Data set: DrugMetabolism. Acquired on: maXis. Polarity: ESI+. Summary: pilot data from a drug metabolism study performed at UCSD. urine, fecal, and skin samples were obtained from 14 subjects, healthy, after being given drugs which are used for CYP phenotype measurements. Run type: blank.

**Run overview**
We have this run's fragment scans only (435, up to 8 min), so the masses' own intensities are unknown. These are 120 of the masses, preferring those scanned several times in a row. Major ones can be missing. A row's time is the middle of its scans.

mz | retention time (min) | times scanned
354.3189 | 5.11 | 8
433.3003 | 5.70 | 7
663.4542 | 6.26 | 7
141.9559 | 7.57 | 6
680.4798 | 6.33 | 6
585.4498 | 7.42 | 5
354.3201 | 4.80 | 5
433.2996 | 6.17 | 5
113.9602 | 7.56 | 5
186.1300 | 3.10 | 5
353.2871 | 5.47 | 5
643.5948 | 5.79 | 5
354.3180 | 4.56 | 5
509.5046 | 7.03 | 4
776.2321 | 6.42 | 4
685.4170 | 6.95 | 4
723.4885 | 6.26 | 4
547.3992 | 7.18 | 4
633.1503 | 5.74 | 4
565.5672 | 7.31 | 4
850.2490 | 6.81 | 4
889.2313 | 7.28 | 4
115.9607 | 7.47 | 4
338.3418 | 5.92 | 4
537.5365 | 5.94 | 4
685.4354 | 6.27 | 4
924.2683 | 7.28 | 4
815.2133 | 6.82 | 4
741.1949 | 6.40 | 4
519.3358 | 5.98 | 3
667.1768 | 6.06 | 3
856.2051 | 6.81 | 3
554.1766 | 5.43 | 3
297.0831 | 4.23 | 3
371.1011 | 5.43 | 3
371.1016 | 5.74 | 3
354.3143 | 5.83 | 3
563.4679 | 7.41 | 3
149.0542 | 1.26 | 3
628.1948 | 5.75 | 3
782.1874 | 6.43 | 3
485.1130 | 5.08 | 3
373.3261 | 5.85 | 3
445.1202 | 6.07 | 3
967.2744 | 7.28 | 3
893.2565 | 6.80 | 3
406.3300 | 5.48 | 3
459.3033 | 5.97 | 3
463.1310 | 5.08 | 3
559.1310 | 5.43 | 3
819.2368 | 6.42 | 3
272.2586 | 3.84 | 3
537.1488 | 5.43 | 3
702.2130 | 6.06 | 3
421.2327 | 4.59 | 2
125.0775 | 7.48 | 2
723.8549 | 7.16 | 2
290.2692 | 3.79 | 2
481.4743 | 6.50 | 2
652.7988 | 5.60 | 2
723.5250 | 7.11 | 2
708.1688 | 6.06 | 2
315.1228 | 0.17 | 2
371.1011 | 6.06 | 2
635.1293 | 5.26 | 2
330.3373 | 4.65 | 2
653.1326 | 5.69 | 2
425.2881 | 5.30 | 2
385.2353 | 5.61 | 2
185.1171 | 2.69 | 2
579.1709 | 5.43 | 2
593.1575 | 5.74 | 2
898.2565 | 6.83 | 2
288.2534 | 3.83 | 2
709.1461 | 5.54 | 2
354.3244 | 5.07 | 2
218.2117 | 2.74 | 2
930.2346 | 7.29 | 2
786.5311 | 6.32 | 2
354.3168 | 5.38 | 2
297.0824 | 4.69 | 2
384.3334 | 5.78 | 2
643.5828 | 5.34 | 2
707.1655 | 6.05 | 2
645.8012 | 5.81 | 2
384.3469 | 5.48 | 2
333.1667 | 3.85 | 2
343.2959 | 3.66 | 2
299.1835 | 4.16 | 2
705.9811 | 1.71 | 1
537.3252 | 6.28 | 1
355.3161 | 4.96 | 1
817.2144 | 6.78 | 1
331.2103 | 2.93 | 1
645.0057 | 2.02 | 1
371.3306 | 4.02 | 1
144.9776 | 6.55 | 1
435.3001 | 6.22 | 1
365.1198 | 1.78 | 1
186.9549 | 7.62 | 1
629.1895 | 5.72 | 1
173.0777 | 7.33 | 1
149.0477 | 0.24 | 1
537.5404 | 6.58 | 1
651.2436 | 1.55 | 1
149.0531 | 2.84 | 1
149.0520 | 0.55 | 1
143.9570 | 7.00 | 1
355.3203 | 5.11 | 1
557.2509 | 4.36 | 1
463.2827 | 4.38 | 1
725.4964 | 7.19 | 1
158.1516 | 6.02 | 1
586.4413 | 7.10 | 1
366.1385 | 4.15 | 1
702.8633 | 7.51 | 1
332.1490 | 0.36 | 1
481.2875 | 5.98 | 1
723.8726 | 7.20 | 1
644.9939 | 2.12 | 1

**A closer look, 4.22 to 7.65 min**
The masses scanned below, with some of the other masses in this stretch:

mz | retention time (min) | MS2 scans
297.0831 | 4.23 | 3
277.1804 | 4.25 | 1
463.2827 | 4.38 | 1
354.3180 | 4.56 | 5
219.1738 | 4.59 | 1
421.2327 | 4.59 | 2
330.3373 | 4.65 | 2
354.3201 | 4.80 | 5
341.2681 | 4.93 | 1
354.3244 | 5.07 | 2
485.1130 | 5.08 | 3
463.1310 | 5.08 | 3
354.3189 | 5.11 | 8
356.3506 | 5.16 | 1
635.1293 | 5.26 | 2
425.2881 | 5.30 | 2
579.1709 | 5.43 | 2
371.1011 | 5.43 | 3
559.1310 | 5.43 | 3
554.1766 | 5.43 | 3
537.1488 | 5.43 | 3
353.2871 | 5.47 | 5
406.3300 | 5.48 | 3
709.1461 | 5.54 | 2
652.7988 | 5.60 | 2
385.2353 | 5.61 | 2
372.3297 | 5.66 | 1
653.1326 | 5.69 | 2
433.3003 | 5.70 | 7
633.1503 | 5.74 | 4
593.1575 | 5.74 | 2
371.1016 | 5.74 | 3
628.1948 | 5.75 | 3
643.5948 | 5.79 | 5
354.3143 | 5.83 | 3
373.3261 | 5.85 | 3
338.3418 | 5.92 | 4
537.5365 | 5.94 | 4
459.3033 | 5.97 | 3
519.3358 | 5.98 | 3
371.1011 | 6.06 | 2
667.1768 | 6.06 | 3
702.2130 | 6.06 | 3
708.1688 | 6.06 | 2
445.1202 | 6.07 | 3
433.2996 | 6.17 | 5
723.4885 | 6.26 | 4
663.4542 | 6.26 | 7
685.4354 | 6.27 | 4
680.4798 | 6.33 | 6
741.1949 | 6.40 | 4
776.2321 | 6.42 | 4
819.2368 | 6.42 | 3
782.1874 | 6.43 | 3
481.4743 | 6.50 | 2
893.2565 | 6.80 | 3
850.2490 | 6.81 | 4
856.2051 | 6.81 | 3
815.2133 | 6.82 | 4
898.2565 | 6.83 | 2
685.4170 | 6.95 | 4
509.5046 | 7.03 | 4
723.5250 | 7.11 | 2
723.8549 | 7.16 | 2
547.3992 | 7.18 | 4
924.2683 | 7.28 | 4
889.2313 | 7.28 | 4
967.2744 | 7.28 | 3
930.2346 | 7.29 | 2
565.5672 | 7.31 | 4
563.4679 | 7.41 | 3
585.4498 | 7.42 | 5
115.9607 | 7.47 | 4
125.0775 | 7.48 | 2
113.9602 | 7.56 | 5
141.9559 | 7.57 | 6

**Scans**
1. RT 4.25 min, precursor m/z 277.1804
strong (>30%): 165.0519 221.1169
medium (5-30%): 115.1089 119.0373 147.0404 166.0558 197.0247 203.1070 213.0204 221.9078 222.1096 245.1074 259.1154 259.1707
Tentatively 3,5-Di-tert-butyl-4-hydroxycinnamic acid, (E)-, CC(C)(C)c1cc(C=CC(=O)O)cc(C(C)(C)C)c1O (C17H24O3, [M+H]+). Class: Cinnamic acids and derivatives. A better scan would help confirm this.
Chance of each structure for C17H24O3 [M+H]+:
  3,5-Di-tert-butyl-4-hydroxycinnamic acid, (E)-, CC(C)(C)c1cc(C=CC(=O)O)cc(C(C)(C)C)c1O, p=0.65
  6,8-ditert-butyl-2-hydroxy-2,3-dihydrochromen-4-one, CC(C)(C)c1cc2c(c(C(C)(C)C)c1)OC(O)CC2=O, p=0.04
  something else, p=0.31

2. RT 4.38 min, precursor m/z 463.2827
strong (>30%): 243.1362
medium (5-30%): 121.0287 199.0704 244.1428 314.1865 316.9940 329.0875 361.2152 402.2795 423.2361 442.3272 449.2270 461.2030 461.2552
Tentative composition C23H44O7P+. Another ion of the same compound would help confirm this.

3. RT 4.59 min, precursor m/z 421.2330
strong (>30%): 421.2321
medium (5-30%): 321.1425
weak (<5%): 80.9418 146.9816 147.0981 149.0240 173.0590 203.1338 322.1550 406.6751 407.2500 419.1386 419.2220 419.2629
Fragment formulas: 321.1425 C12H27NaO6P+, 146.9816 C2H5NaO4P+. Tentatively Tri(butoxyethyl)phosphate, CCCCOCCOP(=O)(OCCOCCCC)OCCOCCCC (C18H39O7P, [M+Na]+).

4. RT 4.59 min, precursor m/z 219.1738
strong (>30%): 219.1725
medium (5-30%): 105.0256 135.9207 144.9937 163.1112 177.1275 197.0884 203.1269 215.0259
Fragments: 177.1275 C12H17O+, 163.1112 C11H15O+. Tentative composition C15H23O+.

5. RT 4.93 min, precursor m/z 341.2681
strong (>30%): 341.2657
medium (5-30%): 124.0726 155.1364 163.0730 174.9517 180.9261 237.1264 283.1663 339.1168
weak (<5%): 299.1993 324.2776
Composition C18H38NaO4+; not identified further. Another ion of the same compound would help confirm this.

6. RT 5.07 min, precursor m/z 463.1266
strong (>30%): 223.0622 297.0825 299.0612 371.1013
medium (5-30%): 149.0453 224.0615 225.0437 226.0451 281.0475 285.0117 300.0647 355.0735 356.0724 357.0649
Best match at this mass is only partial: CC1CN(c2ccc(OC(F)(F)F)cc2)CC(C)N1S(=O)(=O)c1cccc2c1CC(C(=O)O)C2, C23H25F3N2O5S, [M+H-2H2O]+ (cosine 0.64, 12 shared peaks).

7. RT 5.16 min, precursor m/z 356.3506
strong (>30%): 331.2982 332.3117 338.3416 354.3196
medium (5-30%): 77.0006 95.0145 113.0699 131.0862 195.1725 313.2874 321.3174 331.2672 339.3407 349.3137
Assigned product ions: 338.3416 C22H44NO+, 195.1725 C13H23O+. Tentative composition C22H46NO2+. Much of the strong signal is not assigned to this ion.

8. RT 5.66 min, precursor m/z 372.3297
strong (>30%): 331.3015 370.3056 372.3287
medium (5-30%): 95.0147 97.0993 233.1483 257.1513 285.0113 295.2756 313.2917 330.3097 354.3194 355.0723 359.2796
Candidate ion formulas, none certain: C25H42NO+, score 0.27. Mass differences fit H2O to 354.3194. By mass alone: 97.0993 C7H13+.

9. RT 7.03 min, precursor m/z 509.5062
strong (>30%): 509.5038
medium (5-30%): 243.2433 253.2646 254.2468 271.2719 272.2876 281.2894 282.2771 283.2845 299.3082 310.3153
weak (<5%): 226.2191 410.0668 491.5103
Likely formula C32H64N2O2 ([M+H]+, ion C32H65N2O2+). Class: Fatty Acyls. A better scan would help confirm this.
Chance of each structure for C32H64N2O2 [M+H]+:
  N-[2-(tetradecanoylamino)ethyl]hexadecanamide, CCCCCCCCCCCCCCCC(=O)NCCNC(=O)CCCCCCCCCCCCC, p=0.45
  something else, p=0.55

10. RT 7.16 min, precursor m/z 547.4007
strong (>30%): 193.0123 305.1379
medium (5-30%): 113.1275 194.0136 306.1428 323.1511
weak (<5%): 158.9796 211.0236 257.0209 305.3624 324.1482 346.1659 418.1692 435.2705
[M+H]+ of C33H54O6; a weak lead is Tris(2-ethylhexyl)trimellitate, CCCCC(CC)COC(=O)c1ccc(C(=O)OCC(CC)CCCC)c(C(=O)OCC(CC)CCCC)c1 or something close to it. Class: Benzene and substituted derivatives.

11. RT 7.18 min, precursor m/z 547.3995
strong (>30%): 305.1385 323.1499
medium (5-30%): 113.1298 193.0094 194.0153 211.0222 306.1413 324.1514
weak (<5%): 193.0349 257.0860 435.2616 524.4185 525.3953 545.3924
Likely formula C33H54O6 ([M+H]+, ion C33H55O6+). A better scan would help confirm this.
Chance of each structure for C33H54O6 [M+H]+:
  Tris(2-ethylhexyl)trimellitate, CCCCC(CC)COC(=O)c1ccc(C(=O)OCC(CC)CCCC)c(C(=O)OCC(CC)CCCC)c1, p=0.28
  trioctyl benzene-1,2,4-tricarboxylate, CCCCCCCCOC(=O)c1ccc(C(=O)OCCCCCCCC)c(C(=O)OCCCCCCCC)c1, p=0.16
  CCCCCC(C)COC(=O)c1ccc(C(=O)OCCC(C)CCCC)c(C(=O)OCCCCC(C)CC)c1, p=0.03
  something else, p=0.53

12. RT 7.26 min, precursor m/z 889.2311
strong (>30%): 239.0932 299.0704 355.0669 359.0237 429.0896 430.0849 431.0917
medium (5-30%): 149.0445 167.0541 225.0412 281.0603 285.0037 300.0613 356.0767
Reads as siloxane background ion. A better scan would help confirm this.

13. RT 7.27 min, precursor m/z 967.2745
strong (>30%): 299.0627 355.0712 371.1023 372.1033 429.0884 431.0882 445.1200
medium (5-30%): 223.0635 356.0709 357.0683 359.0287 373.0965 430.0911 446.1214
Reads as siloxane background ion.

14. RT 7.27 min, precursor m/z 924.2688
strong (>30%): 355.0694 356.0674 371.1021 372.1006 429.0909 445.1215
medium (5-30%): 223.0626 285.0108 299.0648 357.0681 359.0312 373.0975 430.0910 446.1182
Reads as siloxane background ion. A better scan would help confirm this.

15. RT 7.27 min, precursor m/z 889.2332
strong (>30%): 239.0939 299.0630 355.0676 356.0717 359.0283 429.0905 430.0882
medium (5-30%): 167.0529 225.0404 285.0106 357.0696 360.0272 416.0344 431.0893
Reads as siloxane background ion.

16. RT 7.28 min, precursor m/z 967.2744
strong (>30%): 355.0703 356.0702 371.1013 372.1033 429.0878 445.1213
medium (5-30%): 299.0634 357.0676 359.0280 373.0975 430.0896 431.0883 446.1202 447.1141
Reads as siloxane background ion.

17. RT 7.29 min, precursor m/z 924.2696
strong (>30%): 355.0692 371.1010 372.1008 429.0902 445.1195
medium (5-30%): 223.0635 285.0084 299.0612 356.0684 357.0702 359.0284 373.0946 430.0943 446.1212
Reads as siloxane background ion. A better scan would help confirm this.

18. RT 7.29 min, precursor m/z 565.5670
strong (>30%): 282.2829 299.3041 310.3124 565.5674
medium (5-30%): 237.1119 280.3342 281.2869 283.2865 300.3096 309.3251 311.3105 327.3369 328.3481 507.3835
Fragment formulas: 310.3124 C20H40NO+, 299.3041 C18H39N2O+. Tentative composition C36H73N2O2+.
Chance of each structure for C36H72N2O2 [M+H]+:
  N-[2-(hexadecanoylamino)ethyl]octadecanamide, CCCCCCCCCCCCCCCCCC(=O)NCCNC(=O)CCCCCCCCCCCCCCC, p=0.38
  N-[4-(hexadecanoylamino)butyl]hexadecanamide, CCCCCCCCCCCCCCCC(=O)NCCCCNC(=O)CCCCCCCCCCCCCCC, p=0.06
  something else, p=0.56

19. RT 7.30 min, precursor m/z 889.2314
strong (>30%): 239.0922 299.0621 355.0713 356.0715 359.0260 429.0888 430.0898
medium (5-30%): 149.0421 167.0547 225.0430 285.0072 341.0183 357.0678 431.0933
Reads as siloxane background ion.

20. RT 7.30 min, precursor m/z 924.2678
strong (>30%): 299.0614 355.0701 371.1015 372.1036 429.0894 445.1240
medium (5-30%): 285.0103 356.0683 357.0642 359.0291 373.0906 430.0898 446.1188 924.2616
Reads as siloxane background ion.

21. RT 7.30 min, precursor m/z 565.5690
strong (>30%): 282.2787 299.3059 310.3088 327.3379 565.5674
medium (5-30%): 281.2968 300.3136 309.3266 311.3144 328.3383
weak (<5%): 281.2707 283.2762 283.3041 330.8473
Assigned product ions: 327.3379 C20H43N2O+, 310.3088 C20H40NO+, 282.2787 C18H36NO+. Likely N-[2-(hexadecanoylamino)ethyl]octadecanamide, CCCCCCCCCCCCCCCCCC(=O)NCCNC(=O)CCCCCCCCCCCCCCC or a close isomer (C36H72N2O2, [M+H]+).

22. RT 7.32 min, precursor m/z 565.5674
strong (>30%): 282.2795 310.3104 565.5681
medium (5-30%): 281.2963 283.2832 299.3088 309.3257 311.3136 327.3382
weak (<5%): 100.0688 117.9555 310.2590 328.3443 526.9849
Peaks explained: 310.3104 C20H40NO+, 282.2795 C18H36NO+. Likely N-[2-(hexadecanoylamino)ethyl]octadecanamide, CCCCCCCCCCCCCCCCCC(=O)NCCNC(=O)CCCCCCCCCCCCCCC or a close isomer (C36H72N2O2, [M+H]+).

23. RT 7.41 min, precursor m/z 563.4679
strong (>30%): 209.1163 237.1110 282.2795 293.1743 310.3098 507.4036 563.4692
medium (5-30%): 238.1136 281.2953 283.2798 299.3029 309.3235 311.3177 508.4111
Tentative composition C35H63O5+. The call may need more than this one scan.

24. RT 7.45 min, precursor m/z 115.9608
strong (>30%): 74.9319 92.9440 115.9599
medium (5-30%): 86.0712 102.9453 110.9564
Reads as inorganic or metal-containing ion. A better scan would help confirm this.

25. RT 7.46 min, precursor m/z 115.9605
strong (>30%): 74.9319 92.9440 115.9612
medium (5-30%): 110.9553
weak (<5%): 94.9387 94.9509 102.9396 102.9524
Reads as inorganic or metal-containing ion.

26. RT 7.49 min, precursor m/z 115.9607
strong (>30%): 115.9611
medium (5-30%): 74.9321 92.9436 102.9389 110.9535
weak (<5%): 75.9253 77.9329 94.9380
Reads as inorganic or metal-containing ion.

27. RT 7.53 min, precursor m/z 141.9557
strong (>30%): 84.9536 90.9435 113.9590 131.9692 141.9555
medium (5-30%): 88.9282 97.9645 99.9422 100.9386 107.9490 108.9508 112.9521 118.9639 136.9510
Reads as inorganic or metal-containing ion.

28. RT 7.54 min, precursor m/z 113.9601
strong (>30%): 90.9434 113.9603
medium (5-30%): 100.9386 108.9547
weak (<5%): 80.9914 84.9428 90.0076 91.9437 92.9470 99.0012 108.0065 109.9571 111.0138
Reads as inorganic or metal-containing ion.

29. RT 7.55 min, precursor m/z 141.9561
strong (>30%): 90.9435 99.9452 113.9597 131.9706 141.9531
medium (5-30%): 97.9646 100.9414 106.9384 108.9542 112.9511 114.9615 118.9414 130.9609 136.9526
Reads as inorganic or metal-containing ion.

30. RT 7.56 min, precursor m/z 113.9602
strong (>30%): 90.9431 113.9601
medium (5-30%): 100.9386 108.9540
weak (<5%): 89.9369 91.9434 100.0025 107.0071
Reads as inorganic or metal-containing ion.

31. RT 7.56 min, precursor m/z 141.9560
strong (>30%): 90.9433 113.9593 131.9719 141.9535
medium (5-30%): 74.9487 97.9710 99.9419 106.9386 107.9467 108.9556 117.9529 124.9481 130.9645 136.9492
Reads as inorganic or metal-containing ion.

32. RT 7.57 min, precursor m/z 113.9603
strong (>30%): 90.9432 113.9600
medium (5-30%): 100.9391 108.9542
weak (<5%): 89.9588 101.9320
Reads as inorganic or metal-containing ion.

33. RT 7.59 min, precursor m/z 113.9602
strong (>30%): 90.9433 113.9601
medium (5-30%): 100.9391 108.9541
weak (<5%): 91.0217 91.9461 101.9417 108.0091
Reads as inorganic or metal-containing ion.

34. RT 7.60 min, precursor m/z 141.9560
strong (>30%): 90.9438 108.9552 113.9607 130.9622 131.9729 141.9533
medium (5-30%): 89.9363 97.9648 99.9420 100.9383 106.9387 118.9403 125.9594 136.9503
Reads as inorganic or metal-containing ion.

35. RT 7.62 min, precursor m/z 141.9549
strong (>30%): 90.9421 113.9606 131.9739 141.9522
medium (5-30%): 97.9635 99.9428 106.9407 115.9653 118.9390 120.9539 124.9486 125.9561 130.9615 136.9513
Reads as inorganic or metal-containing ion.

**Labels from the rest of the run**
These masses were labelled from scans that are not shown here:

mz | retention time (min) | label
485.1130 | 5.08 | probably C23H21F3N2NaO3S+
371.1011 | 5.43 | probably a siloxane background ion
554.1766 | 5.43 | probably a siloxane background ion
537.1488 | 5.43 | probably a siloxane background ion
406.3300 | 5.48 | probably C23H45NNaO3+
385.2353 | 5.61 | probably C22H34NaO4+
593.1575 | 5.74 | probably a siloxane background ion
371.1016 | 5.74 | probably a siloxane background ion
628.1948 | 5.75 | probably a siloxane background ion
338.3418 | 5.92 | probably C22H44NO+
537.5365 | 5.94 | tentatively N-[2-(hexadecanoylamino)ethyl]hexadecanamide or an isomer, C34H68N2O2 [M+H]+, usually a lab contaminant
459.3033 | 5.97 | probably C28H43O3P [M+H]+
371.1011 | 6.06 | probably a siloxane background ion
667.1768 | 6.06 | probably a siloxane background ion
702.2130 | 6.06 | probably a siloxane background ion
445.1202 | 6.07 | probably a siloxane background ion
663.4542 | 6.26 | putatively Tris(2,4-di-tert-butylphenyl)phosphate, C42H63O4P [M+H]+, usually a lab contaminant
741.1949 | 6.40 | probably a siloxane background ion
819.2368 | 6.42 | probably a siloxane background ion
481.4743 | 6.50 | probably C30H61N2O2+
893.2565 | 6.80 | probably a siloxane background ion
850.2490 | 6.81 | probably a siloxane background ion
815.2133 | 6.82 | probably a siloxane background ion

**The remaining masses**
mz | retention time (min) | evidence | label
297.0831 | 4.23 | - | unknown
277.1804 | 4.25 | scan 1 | tentatively 3,5-Di-tert-butyl-4-hydroxycinnamic acid, (E)-, C17H24O3 [M+H]+, usually a lab contaminant
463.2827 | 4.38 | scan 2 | tentatively C23H44O7P+
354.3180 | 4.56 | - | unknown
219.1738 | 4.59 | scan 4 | tentatively C15H23O+
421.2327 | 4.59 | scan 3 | tentatively Tri(butoxyethyl)phosphate, C18H39O7P [M+Na]+, usually a lab contaminant
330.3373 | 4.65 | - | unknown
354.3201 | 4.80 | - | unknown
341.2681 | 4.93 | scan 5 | probably C18H38NaO4+
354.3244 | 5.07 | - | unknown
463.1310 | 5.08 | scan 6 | unknown
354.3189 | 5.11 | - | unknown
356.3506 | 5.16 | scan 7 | tentatively C22H46NO2+ (the spectrum may be mixed)
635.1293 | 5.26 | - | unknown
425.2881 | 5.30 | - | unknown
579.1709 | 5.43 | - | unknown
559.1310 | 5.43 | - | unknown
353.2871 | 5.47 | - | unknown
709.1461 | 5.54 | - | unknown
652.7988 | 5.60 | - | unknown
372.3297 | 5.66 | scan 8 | unknown
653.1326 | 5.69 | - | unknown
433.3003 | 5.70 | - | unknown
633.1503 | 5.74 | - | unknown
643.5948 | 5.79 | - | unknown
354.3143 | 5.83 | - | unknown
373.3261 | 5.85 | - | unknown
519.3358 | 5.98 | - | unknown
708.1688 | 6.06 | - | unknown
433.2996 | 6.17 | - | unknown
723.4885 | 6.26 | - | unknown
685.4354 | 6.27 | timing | probably [M+Na]+ of the molecule that gives 663.4542 (putatively Tris(2,4-di-tert-butylphenyl)phosphate), usually a lab contaminant
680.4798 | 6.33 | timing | probably [M+NH4]+ of the molecule that gives 663.4542 (putatively Tris(2,4-di-tert-butylphenyl)phosphate), usually a lab contaminant
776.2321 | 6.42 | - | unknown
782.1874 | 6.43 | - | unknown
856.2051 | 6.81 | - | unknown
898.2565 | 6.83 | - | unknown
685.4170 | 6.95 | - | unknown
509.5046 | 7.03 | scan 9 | probably C32H64N2O2 [M+H]+
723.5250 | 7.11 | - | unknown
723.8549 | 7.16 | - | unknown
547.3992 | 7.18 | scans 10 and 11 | tentatively Tris(2-ethylhexyl)trimellitate or an isomer, C33H54O6 [M+H]+, usually a lab contaminant
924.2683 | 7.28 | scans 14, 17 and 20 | probably a siloxane background ion
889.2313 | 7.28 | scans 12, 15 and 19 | probably a siloxane background ion
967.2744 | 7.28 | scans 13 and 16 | probably a siloxane background ion
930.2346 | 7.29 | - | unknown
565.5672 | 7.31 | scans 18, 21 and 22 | likely N-[2-(hexadecanoylamino)ethyl]octadecanamide or an isomer, C36H72N2O2 [M+H]+, usually a lab contaminant
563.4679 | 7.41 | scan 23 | tentatively C35H63O5+
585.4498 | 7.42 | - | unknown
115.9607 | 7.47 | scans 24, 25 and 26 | probably an inorganic or metal-containing ion
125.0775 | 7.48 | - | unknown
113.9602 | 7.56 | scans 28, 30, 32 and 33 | probably an inorganic or metal-containing ion
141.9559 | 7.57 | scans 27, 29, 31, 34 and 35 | probably an inorganic or metal-containing ion

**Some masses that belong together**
- At 6.26 min, 3 masses probably come from one molecule, putatively Tris(2,4-di-tert-butylphenyl)phosphate (C42H63O4P), usually a lab contaminant: 663.4542 [M+H]+, 685.4354 [M+Na]+ and 680.4798 [M+NH4]+.